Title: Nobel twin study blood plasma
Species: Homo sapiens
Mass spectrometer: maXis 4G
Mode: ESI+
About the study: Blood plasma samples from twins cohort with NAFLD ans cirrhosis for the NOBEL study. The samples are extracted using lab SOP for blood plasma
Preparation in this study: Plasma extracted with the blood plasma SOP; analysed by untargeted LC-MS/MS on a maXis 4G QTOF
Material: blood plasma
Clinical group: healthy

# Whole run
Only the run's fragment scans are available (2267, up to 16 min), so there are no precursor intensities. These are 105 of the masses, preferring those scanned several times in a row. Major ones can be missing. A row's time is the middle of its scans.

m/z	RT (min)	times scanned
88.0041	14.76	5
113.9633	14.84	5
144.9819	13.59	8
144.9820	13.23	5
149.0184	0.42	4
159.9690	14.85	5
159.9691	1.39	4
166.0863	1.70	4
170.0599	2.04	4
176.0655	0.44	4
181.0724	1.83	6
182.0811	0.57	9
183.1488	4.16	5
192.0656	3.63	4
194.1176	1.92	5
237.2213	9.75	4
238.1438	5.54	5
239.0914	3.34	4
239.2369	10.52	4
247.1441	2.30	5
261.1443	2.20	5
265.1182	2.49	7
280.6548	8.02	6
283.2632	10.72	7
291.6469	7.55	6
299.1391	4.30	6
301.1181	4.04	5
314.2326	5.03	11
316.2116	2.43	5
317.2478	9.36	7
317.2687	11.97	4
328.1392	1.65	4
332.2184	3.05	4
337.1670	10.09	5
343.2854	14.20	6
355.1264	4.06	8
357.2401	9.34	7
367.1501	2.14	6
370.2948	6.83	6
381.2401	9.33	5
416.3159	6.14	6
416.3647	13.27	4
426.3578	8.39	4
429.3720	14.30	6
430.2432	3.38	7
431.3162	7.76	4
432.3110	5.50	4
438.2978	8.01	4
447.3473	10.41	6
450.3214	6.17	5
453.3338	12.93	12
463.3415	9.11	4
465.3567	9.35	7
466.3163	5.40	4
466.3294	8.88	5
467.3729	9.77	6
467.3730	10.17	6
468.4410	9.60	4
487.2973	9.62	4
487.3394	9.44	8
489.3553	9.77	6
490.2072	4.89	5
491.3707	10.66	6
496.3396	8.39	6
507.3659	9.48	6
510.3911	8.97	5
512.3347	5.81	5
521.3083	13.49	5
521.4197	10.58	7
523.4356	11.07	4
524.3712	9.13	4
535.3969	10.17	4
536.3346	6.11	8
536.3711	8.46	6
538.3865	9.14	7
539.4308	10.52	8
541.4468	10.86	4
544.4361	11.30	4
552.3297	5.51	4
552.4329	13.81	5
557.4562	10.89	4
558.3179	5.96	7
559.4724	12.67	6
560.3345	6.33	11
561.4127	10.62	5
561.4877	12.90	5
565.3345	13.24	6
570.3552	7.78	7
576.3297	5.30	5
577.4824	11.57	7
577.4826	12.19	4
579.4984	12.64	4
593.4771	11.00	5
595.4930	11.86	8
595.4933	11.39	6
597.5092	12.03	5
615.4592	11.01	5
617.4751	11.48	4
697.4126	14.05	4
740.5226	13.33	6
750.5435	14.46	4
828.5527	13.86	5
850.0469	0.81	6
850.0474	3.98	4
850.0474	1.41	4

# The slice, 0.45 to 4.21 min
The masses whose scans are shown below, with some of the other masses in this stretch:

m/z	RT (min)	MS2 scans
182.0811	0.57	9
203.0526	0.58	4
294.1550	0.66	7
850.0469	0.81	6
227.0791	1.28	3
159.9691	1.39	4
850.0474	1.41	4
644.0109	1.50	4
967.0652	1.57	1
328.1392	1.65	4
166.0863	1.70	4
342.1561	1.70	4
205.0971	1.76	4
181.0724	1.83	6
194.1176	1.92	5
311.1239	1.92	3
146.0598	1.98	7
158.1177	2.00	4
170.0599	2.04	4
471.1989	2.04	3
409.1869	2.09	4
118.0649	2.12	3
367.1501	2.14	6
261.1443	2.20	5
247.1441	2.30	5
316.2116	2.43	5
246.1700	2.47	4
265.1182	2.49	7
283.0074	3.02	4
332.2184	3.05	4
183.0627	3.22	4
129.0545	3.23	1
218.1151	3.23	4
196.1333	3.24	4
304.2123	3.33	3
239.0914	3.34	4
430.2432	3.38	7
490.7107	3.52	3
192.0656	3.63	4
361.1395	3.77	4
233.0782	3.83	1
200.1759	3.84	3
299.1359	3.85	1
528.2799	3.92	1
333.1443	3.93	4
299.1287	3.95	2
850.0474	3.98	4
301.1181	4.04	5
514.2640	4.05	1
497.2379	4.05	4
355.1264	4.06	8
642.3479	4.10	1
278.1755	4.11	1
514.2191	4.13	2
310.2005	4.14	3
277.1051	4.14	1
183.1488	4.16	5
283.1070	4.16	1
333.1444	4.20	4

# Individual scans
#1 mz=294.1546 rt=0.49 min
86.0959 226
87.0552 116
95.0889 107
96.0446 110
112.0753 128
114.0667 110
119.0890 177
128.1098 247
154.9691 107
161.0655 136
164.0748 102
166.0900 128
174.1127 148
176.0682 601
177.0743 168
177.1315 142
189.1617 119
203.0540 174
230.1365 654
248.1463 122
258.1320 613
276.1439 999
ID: Ion formula C12H24NO7+; adduct and structure open. Estimated probability 0.95.
Annotated peaks: 276.1439: C12H22NO6+; 258.1320: C12H20NO5+; 174.1127: C8H16NO3+; 112.0753: C6H10NO+; 96.0446: C5H6NO+; 86.0959: C5H12N+

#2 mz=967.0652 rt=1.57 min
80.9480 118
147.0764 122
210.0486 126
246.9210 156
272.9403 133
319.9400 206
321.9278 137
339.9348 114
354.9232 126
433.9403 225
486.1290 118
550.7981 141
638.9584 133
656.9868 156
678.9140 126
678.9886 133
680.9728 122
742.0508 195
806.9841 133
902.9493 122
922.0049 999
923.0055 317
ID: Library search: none. Formula: undetermined. Mass differences fit C2H7N to 922.0049. Small ions: 147.0764 C5H11N2O3+.

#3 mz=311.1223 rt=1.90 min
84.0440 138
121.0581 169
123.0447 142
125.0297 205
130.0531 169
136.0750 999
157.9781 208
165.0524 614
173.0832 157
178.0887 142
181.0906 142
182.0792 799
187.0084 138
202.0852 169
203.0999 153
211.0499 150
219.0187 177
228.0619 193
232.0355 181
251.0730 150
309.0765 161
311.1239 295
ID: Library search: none. Formula: undetermined. Mass differences fit C5H7NO3 to 182.0792. Small ions: 136.0750 C8H10NO+, 84.0440 C4H6NO+. Often a marker: 136.0750 (tyrosine immonium); isomers are possible.

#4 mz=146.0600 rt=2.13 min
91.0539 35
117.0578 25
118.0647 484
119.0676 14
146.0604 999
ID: Ion formula C9H8NO+; adduct and structure open. Estimated probability 1.00.
Annotated peaks: 146.0604: C9H8NO+ (precursor); 118.0647: C8H8N+; 91.0539: C7H7+

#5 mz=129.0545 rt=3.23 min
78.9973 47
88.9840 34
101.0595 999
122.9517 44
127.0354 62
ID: Ion formula C6H9O3+; adduct and structure open. Estimated probability 1.00.
Annotated peaks: 101.0595: C5H9O2+

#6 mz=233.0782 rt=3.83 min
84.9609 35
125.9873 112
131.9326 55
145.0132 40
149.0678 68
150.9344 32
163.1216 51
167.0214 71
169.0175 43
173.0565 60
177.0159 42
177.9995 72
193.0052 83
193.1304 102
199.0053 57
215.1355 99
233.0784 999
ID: Ion formula probably C11H14NaO4+. This ion alone may not settle the call.

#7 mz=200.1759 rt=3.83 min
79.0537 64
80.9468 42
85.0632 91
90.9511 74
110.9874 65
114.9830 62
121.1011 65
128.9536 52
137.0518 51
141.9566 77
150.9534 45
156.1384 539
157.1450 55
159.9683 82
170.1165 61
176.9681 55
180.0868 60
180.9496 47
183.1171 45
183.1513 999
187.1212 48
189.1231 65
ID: Ion formula C10H22N3O+; adduct and structure open. A better scan would help confirm this.

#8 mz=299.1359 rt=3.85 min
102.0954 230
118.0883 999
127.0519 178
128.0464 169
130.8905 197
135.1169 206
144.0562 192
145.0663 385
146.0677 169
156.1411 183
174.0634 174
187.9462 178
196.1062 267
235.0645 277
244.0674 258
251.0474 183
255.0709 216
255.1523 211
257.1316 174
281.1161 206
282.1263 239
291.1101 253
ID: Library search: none. Formula: undetermined. Small ions: 135.1169 C10H15+.

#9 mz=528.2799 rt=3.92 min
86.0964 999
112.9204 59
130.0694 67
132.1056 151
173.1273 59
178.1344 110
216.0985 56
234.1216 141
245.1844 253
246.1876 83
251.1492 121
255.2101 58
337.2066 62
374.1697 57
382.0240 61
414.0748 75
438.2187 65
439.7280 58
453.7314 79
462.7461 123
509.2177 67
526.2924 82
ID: Ion formula probably C26H42NO10+. Estimated probability 0.55.
Annotated peaks: 255.2101: C19H27+; 251.1492: C11H23O6+; 178.1344: C12H18O+•; 86.0964: C5H12N+

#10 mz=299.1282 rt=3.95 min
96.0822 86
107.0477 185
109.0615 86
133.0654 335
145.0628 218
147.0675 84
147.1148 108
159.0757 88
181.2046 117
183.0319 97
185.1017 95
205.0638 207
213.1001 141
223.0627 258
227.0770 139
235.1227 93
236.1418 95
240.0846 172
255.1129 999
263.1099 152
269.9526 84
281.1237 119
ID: Ion formula probably C18H19O4+. A better scan would help confirm this. Some main peaks are unassigned, so the spectrum may be mixed.

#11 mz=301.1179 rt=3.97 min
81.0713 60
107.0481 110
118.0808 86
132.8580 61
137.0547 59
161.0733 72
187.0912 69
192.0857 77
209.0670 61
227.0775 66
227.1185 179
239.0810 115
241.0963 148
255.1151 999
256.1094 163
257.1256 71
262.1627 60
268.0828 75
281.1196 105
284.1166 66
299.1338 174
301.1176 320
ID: Ion formula C16H17N2O4+; adduct and structure open. A better scan would help confirm this.

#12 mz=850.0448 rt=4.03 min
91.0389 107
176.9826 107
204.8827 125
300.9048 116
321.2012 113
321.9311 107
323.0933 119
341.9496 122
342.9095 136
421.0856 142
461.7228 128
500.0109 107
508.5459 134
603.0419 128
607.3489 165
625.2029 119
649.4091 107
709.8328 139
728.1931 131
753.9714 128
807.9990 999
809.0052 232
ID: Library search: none. Formula: undetermined. Small ions: 91.0389 C3H7O3+.

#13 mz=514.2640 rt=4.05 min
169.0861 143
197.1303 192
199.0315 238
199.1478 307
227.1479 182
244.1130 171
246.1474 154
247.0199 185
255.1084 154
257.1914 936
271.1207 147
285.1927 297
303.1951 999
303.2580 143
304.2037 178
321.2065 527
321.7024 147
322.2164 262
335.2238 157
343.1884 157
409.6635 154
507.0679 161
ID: Ion formula probably C25H40NO10+. A better scan would help confirm this.

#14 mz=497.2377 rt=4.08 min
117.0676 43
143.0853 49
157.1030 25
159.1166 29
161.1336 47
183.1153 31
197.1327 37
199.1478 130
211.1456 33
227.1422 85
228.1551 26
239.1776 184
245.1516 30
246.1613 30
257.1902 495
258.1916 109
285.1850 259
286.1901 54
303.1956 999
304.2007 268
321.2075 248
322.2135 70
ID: C25H37O10+; most likely C25H36O10 as [M+H]+. No structure assigned. Estimated probability 0.88.
Annotated peaks: 303.1956: C19H27O3+; 285.1850: C19H25O2+; 257.1902: C18H25O+; 227.1422: C16H19O+; 199.1478: C15H19+; 143.0853: C11H11+

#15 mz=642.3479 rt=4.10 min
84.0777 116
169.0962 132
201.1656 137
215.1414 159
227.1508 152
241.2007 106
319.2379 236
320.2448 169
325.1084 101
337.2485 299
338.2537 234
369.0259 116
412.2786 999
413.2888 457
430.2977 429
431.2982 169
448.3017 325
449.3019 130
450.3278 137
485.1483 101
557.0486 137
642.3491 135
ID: C32H52NO12+; most likely C32H51NO12 as [M+H]+. No structure assigned.

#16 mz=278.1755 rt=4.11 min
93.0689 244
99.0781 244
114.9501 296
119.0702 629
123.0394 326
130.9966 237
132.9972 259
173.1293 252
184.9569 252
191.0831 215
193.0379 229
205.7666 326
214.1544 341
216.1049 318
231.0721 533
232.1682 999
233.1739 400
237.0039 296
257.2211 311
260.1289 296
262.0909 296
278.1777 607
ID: Ion formula C16H24NO3+; adduct and structure open. A better scan would help confirm this.

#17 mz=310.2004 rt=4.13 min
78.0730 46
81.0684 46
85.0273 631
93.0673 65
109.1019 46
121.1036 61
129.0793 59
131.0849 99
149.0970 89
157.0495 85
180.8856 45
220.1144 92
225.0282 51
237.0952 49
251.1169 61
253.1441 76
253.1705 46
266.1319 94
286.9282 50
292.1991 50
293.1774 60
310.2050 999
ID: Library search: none. Formula: undetermined. Small ions: 157.0495 C7H9O4+, 131.0849 C10H11+.

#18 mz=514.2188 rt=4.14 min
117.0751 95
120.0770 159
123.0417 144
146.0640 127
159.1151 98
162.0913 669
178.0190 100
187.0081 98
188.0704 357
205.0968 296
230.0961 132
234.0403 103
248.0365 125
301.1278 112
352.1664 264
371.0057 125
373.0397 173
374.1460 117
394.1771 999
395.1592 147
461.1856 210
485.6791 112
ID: Ion formula probably C26H32N3O8+. A better scan would help confirm this. Estimated probability 0.75.
Annotated peaks: 395.1592: C22H23N2O5+; 394.1771: C24H26O5+•; 374.1460: C19H22N2O6+•; 352.1664: C22H24O4+•; 301.1278: C14H21O7+; 230.0961: C17H12N+; 205.0968: C11H13N2O2+; 188.0704: C11H10NO2+; 162.0913: C10H12NO+; 123.0417: C5H5N3O+•; 120.0770: C3H10N3O2+

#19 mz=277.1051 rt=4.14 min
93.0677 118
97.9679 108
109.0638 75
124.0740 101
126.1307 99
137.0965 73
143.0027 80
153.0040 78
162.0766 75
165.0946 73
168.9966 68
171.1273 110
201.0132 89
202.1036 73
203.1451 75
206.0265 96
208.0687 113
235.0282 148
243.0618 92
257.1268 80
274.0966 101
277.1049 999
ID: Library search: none. Formula: undetermined. Small ions: 162.0766 C7H8N5+.

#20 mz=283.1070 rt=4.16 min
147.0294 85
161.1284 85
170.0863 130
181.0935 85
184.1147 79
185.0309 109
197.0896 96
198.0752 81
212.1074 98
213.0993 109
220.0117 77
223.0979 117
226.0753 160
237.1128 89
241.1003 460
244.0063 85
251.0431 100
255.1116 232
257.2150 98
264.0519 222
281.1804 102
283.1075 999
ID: Ion formula probably C16H15N2O3+. A better scan would help confirm this.

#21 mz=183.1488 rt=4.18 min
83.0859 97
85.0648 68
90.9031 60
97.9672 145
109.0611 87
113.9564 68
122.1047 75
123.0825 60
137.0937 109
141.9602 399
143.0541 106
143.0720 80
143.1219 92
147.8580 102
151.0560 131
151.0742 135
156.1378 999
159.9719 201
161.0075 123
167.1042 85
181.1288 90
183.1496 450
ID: Ion formula C10H19N2O+; adduct and structure open. A better scan would help confirm this.

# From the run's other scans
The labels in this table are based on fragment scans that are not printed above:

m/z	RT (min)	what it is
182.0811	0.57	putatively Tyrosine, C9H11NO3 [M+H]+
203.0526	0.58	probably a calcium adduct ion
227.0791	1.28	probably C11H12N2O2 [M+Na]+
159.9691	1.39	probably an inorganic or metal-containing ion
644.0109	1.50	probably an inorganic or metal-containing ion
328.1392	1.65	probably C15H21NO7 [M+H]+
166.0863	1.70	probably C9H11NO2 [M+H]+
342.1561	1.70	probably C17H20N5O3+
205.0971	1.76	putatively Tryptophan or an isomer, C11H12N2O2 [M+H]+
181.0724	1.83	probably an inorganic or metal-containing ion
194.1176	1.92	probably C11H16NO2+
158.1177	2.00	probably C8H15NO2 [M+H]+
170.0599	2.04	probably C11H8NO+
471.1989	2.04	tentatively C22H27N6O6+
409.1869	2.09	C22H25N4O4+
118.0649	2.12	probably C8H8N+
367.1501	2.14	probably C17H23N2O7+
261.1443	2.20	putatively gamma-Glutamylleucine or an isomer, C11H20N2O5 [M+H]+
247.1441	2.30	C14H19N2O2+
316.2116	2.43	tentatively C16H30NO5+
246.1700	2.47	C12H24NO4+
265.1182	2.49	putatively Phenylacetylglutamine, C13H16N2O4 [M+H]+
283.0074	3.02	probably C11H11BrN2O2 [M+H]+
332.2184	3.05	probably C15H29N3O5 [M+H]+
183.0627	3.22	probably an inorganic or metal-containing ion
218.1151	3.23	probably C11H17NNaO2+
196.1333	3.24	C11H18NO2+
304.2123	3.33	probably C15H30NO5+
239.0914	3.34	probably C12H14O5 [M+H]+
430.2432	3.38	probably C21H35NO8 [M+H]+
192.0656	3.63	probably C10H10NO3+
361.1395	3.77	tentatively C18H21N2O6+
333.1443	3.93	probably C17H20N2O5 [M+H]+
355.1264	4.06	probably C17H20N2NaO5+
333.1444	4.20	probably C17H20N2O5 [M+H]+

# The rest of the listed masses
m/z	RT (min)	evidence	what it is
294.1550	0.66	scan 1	C12H24NO7+
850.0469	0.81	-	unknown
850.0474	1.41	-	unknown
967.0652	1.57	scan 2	unknown
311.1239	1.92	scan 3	unknown
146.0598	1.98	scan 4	C9H8NO+
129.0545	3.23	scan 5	C6H9O3+
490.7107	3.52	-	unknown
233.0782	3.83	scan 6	tentatively C11H14NaO4+
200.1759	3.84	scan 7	probably C10H22N3O+
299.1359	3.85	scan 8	unknown
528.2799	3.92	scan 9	tentatively C26H42NO10+
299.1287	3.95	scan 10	tentatively C18H19O4+ (the spectrum may be mixed)
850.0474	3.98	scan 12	unknown
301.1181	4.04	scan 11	probably C16H17N2O4+
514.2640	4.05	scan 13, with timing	probably [M+NH4]+ of the molecule that gives 497.2379 (C25H36O10)
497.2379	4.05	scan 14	probably C25H36O10 [M+H]+
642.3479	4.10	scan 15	probably C32H51NO12 [M+H]+
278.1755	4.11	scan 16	probably C16H24NO3+
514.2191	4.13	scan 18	tentatively C26H32N3O8+
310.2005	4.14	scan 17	unknown
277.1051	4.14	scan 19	unknown
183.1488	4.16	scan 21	probably C10H19N2O+
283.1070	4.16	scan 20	tentatively C16H15N2O3+

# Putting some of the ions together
- At 4.05 min, 2 masses probably come from one molecule, C25H36O10: 497.2379 [M+H]+ and 514.2640 [M+NH4]+.